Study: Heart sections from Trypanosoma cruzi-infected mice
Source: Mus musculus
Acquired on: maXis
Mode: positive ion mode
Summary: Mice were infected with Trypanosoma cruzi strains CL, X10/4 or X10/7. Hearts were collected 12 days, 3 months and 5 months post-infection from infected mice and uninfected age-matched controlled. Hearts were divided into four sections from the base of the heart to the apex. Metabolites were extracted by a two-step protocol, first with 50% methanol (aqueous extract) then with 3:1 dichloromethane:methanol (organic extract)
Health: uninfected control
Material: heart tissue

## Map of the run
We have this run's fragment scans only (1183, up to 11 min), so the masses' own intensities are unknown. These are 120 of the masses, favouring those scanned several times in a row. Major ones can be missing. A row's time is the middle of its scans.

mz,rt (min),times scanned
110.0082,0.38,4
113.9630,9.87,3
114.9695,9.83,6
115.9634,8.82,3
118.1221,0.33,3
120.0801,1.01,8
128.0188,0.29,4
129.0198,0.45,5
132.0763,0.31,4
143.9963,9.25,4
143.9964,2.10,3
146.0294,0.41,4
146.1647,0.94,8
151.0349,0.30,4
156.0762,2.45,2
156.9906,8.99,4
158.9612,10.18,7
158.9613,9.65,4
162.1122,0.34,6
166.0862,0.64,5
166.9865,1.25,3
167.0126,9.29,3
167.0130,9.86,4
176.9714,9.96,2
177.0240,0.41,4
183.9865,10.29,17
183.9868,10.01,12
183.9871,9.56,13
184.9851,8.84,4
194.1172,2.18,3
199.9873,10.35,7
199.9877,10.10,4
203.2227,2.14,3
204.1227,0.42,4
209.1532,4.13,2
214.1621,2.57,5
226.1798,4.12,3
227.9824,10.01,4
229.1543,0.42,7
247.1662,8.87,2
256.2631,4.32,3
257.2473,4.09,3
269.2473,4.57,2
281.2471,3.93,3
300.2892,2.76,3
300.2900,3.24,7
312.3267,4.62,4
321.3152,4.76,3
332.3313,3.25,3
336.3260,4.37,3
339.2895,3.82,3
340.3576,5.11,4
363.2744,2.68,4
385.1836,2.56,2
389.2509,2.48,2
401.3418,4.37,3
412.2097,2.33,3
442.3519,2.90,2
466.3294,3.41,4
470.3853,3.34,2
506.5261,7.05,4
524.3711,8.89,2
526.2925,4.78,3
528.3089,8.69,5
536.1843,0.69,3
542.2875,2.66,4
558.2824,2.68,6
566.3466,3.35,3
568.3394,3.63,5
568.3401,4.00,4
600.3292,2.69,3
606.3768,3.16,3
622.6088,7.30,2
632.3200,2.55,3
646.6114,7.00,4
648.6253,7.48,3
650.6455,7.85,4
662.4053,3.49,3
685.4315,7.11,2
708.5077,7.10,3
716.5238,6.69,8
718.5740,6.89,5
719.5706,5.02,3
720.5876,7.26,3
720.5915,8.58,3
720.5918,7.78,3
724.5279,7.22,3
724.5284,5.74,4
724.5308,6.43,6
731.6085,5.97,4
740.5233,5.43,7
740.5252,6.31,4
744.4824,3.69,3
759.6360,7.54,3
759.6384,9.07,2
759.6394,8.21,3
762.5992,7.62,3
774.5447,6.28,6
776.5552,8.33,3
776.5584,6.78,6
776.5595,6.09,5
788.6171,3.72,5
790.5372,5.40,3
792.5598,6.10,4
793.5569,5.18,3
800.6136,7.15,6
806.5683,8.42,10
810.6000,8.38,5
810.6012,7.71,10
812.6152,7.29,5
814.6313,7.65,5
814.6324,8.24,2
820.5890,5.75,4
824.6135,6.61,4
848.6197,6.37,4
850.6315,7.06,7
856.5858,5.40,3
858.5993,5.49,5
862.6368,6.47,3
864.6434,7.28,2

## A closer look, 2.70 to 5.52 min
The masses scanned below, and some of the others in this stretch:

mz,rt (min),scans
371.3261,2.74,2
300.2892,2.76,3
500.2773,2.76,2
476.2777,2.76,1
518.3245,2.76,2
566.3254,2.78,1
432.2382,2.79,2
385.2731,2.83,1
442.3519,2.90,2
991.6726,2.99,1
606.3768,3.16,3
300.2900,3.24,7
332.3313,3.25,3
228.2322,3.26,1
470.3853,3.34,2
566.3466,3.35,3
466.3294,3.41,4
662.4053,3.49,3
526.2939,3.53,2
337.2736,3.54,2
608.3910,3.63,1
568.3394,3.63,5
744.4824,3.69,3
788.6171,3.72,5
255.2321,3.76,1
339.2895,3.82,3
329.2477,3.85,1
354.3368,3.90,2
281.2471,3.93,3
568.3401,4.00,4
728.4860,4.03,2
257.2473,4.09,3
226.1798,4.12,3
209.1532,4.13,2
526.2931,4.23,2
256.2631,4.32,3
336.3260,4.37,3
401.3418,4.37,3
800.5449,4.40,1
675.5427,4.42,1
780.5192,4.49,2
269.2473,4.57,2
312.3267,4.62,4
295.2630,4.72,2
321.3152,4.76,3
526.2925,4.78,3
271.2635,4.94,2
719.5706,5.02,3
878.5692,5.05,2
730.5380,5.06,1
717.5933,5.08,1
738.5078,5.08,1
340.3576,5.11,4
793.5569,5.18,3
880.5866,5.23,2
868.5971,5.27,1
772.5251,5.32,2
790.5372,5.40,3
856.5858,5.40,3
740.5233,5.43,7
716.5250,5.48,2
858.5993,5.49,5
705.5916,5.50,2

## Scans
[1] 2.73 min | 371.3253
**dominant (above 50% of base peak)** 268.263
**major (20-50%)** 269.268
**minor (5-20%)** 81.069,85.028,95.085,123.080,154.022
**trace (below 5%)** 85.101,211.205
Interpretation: The ion is C21H43N2O3+.
Annotated peaks:
81.069 C6H9+
85.028 C4H5O2+
85.101 C6H13+
95.085 C7H11+
123.080 C8H11O+
211.205 C14H27O+ loss of C7H16N2O2
268.263 C17H34NO+ loss of C4H9NO2

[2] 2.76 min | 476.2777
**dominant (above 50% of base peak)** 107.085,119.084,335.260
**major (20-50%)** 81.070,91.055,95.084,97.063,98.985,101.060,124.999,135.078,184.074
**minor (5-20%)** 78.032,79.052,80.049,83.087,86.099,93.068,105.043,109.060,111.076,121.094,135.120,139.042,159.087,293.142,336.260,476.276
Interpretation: Ion formula probably C23H43NO7P+. This scan alone may not settle the call.
Annotated peaks:
78.032 C5H4N+
79.052 C6H7+
80.049 C5H6N+
81.070 C6H9+
83.087 C6H11+
91.055 C7H7+
93.068 C7H9+
95.084 C7H11+
98.985 H4O4P+
101.060 C5H9O2+
107.085 C8H11+
119.084 C9H11+
135.078 C9H11O+
476.276 precursor

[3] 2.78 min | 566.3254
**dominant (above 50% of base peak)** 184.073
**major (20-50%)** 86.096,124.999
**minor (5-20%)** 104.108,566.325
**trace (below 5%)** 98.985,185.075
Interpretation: Tentatively the lipid PC 22:5 (C30H50NO8P, [M+H-H2O]+).
Annotated peaks:
86.096 C5H12N+
98.985 H4O4P+
104.108 C5H14NO+
566.325 precursor

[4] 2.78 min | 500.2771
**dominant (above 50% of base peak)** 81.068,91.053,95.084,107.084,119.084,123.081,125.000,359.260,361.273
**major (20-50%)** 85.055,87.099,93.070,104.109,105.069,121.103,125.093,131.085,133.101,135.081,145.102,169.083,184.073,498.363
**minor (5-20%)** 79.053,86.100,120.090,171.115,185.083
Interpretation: Ion formula probably C25H43NO7P+.
Annotated peaks:
79.053 C6H7+
81.068 C6H9+
91.053 C7H7+
93.070 C7H9+
95.084 C7H11+
105.069 C8H9+
107.084 C8H11+
119.084 C9H11+
123.081 C8H11O+
131.085 C10H11+
133.101 C10H13+
135.081 C9H11O+
171.115 C13H15+
361.273 C23H37O3+ loss of C2H6NO4P

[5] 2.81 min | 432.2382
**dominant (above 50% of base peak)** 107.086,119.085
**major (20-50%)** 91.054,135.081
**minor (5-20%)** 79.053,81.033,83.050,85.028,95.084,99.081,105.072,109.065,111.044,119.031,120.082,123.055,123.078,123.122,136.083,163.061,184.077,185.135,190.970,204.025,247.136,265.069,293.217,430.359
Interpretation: The ion is C24H34NO6+. This scan alone may not settle the call.
Annotated peaks:
79.053 C6H7+
81.033 C5H5O+
83.050 C5H7O+
85.028 C4H5O2+
91.054 C7H7+
95.084 C7H11+
99.081 C6H11O+
107.086 C8H11+
109.065 C7H9O+
111.044 C6H7O2+
119.085 C9H11+
123.078 C8H11O+
135.081 C9H11O+
265.069 C13H13O6+ loss of C11H21N

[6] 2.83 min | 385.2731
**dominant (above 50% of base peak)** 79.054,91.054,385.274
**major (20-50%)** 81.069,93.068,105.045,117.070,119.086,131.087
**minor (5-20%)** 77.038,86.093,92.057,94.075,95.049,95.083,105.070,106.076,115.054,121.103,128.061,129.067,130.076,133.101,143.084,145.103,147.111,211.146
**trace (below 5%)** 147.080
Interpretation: Ion formula probably C25H37O3+.
Possible structures for C25H36O3 [M+H]+ (probability):
Debilisone D, C=CCCC=CC#CC#CCCCCCCCCCCC1CC(CO)OC1=O 14%
something else 86%
Annotated peaks:
77.038 C6H5+
79.054 C6H7+
81.069 C6H9+
91.054 C7H7+
93.068 C7H9+
95.049 C6H7O+
105.070 C8H9+
115.054 C9H7+
117.070 C9H9+
119.086 C9H11+
133.101 C10H13+
143.084 C11H11+
147.080 C10H11O+
211.146 C16H19+ loss of C9H18O3
385.274 precursor

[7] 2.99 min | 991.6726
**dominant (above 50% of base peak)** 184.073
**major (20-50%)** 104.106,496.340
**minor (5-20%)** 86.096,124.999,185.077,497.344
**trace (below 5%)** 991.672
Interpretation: The ion is C48H101N2O14P2+. Likely class: Glycerophospholipids.
Annotated peaks:
86.096 C5H12N+
104.106 C5H14NO+
991.672 precursor

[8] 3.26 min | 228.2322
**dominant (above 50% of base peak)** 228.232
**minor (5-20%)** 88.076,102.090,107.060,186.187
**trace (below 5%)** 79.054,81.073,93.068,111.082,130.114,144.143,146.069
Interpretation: Ion C14H30NO+, likely [M+H]+ of C14H29NO; structure open.
Annotated peaks:
79.054 C6H7+
88.076 C4H10NO+ loss of C10H20
93.068 C7H9+
102.090 C5H12NO+ loss of C9H18
228.232 precursor

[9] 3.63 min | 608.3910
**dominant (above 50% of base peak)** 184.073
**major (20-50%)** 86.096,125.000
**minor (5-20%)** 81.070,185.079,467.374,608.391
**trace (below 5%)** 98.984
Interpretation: The ion is C30H59NO9P+.
Annotated peaks:
81.070 C6H9+
86.096 C5H12N+
98.984 H4O4P+
185.079 C9H13O4+
467.374 C28H51O5+ loss of C2H8NO4P
608.391 precursor

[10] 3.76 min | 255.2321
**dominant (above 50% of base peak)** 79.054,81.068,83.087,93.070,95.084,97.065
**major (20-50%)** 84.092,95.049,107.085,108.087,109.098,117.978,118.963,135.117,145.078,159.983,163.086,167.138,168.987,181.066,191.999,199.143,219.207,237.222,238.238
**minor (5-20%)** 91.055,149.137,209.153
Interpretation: The ion is C16H31O2+.
Annotated peaks:
79.054 C6H7+
81.068 C6H9+ loss of C10H22O2
91.055 C7H7+
93.070 C7H9+
95.049 C6H7O+
95.084 C7H11+ loss of C9H20O2
97.065 C6H9O+ loss of C10H22O
107.085 C8H11+
135.117 C10H15+
219.207 C16H27+ loss of 2 H2O
237.222 C16H29O+ loss of H2O

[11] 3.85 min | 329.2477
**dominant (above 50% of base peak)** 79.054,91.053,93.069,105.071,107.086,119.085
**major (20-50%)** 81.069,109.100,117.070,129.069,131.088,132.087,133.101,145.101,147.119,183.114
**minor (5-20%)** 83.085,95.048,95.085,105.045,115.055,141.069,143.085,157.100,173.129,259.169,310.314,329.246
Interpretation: The ion is C22H33O2+.
Annotated peaks:
79.054 C6H7+
81.069 C6H9+
83.085 C6H11+
91.053 C7H7+
93.069 C7H9+
95.048 C6H7O+
95.085 C7H11+
105.071 C8H9+
107.086 C8H11+
109.100 C8H13+
117.070 C9H9+
119.085 C9H11+
129.069 C10H9+
133.101 C10H13+ loss of C12H20O2
141.069 C11H9+ loss of C11H24O2
143.085 C11H11+ loss of C11H22O2
145.101 C11H13+ loss of C11H20O2
157.100 C12H13+ loss of C10H20O2
183.114 C14H15+ loss of C8H18O2
259.169 C17H23O2+ loss of C5H10
329.246 precursor

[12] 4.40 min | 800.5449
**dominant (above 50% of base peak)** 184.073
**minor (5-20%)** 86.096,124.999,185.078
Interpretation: Ion C43H79NO10P+, likely [M+H]+ of C43H78NO10P; structure open. Likely class: Glycerophospholipids.
Annotated peaks:
86.096 C5H12N+

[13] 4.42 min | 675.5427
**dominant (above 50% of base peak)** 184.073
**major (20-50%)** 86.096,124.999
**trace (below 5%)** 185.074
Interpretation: SM 32:1;O2, C37H75N2O6P, [M+H]+; sphingomyelin by its class-specific fragments.
Annotated peaks:
86.096 C5H12N+

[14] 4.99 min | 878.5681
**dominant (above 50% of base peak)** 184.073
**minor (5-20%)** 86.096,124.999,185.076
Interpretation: Fragments are those of a phosphatidylcholine. Mass fits PC 44:12, C52H80NO8P, as [M+H]+. Sum composition; the individual chains are not resolved.
Annotated peaks:
86.096 C5H12N+

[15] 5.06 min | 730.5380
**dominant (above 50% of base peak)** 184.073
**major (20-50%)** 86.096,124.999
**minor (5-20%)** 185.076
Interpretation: PC 32:2, C40H76NO8P, [M+H]+; phosphatidylcholine by its class-specific fragments. Only the total of carbons and double bonds is known.
Annotated peaks:
86.096 C5H12N+

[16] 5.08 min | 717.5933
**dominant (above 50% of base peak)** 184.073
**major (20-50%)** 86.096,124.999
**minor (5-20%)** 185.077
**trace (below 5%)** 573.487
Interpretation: [M+H]+ of SM 35:1;O2, C40H81N2O6P (rule-based lipid annotation). Only the total of carbons and double bonds is known.
Annotated peaks:
86.096 C5H12N+

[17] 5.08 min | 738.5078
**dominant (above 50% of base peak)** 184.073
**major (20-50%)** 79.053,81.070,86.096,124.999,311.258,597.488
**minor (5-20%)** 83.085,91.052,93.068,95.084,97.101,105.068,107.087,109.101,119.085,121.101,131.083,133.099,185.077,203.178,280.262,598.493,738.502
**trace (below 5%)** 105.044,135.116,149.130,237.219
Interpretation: The ion is C41H73NO8P+. Likely class: Glycerophospholipids.
Annotated peaks:
79.053 C6H7+
81.070 C6H9+
83.085 C6H11+
86.096 C5H12N+
93.068 C7H9+
95.084 C7H11+
97.101 C7H13+
105.068 C8H9+
109.101 C8H13+
119.085 C9H11+
121.101 C9H13+
131.083 C10H11+
135.116 C10H15+
149.130 C11H17+
203.178 C15H23+
237.219 C16H29O+
280.262 C18H34NO+
311.258 C19H35O3+
597.488 C39H65O4+ loss of C2H8NO4P
738.502 precursor

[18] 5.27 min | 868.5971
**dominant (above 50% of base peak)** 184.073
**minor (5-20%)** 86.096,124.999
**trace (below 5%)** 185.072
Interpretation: Ion formula probably C48H87NO10P+. Another ion of the same compound would help confirm this.
Annotated peaks:
86.096 C5H12N+

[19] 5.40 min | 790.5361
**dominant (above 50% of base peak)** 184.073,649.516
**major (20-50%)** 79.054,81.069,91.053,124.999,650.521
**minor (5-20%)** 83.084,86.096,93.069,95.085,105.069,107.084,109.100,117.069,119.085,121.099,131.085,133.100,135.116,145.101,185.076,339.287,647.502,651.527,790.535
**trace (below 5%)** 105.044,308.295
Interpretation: The ion is C45H77NO8P+. Likely class: Glycerophospholipids.
Annotated peaks:
79.054 C6H7+
81.069 C6H9+
83.084 C6H11+
86.096 C5H12N+
91.053 C7H7+
93.069 C7H9+
95.085 C7H11+
105.069 C8H9+
107.084 C8H11+
109.100 C8H13+
117.069 C9H9+
119.085 C9H11+
121.099 C9H13+
131.085 C10H11+
133.100 C10H13+
135.116 C10H15+
145.101 C11H13+
308.295 C20H38NO+
339.287 C21H39O3+
649.516 C43H69O4+ loss of C2H8NO4P
790.535 precursor

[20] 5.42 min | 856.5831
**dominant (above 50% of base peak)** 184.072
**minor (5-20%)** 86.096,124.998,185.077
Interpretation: phosphatidylcholine; PC 42:9; C50H82NO8P; [M+H]+.
Annotated peaks:
86.096 C5H12N+

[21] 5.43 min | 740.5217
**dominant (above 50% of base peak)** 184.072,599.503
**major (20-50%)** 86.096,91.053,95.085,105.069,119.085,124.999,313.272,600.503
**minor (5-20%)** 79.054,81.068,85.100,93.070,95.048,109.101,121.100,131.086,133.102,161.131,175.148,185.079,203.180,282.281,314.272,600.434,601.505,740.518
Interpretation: The ion is C41H75NO8P+. Likely class: Glycerophospholipids.
Annotated peaks:
79.054 C6H7+
81.068 C6H9+
85.100 C6H13+
86.096 C5H12N+
91.053 C7H7+
93.070 C7H9+
95.048 C6H7O+
95.085 C7H11+
105.069 C8H9+
109.101 C8H13+
119.085 C9H11+
121.100 C9H13+
131.086 C10H11+
161.131 C12H17+
175.148 C13H19+
185.079 C9H13O4+
203.180 C15H23+
313.272 C19H37O3+
599.503 C39H67O4+ loss of C2H8NO4P
600.434 C33H63NO6P+ loss of C8H12O2
600.503 C35H71NO4P+ loss of C6H4O4
740.518 precursor

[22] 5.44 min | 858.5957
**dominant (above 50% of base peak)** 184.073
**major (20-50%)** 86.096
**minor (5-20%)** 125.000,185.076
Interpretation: Fragments are those of a phosphatidylcholine. Mass fits PC 42:8, C50H84NO8P, as [M+H]+.
Annotated peaks:
86.096 C5H12N+

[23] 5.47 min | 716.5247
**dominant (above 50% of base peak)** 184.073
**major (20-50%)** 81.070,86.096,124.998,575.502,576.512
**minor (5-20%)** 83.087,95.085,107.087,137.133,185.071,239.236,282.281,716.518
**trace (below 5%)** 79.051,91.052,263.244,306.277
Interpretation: The ion is C39H75NO8P+. Likely class: Glycerophospholipids.
Annotated peaks:
81.070 C6H9+
83.087 C6H11+
86.096 C5H12N+
91.052 C7H7+
95.085 C7H11+
137.133 C10H17+
239.236 C16H31O+
306.277 C20H36NO+
575.502 C37H67O4+ loss of C2H8NO4P
716.518 precursor

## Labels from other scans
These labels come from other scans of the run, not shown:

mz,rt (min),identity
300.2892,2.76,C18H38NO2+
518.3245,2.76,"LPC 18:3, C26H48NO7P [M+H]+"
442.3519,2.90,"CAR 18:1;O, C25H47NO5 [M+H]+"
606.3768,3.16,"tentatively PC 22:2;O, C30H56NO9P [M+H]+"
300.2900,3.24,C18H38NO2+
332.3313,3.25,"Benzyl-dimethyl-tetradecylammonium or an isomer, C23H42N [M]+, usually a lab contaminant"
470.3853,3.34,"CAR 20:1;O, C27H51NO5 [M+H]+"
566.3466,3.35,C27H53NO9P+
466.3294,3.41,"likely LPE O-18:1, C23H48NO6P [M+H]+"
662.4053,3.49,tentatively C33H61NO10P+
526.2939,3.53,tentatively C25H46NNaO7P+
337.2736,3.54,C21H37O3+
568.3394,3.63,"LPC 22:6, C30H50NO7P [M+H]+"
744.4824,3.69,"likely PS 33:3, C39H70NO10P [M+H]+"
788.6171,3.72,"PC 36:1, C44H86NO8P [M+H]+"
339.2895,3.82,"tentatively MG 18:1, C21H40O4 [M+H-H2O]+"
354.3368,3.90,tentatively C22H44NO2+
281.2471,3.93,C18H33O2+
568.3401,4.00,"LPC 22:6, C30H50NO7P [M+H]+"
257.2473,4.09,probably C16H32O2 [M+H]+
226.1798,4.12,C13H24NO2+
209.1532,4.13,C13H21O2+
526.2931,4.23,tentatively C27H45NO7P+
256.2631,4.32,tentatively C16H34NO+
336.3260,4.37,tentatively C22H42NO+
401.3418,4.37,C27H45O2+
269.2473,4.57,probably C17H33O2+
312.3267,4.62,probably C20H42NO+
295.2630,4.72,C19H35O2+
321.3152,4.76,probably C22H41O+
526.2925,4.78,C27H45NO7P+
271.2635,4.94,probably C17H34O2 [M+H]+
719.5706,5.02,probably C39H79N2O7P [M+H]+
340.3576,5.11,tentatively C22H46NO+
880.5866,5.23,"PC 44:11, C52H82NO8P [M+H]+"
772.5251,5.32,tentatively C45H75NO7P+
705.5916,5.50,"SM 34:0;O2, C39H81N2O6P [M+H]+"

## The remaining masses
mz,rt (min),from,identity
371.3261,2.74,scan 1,C21H43N2O3+
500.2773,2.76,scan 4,tentatively C25H43NO7P+
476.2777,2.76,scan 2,tentatively C23H43NO7P+
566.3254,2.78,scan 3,"tentatively PC 22:5, C30H50NO8P [M+H-H2O]+"
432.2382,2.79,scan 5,probably C24H34NO6+
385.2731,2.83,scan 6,tentatively C25H37O3+
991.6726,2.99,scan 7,C48H101N2O14P2+
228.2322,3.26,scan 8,probably C14H29NO [M+H]+
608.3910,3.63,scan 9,C30H59NO9P+
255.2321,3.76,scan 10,C16H31O2+
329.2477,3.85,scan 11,C22H33O2+
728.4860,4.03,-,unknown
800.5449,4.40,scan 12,probably C43H78NO10P [M+H]+
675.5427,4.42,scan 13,"SM 32:1;O2, C37H75N2O6P [M+H]+"
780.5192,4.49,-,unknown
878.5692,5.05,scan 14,"PC 44:12, C52H80NO8P [M+H]+"
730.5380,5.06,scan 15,"PC 32:2, C40H76NO8P [M+H]+"
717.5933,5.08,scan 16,"SM 35:1;O2, C40H81N2O6P [M+H]+"
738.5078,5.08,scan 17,C41H73NO8P+
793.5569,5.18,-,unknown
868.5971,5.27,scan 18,tentatively C48H87NO10P+
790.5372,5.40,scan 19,C45H77NO8P+
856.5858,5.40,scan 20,"PC 42:9, C50H82NO8P [M+H]+"
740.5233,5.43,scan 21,C41H75NO8P+
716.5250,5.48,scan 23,C39H75NO8P+
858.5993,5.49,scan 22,"PC 42:8, C50H84NO8P [M+H]+"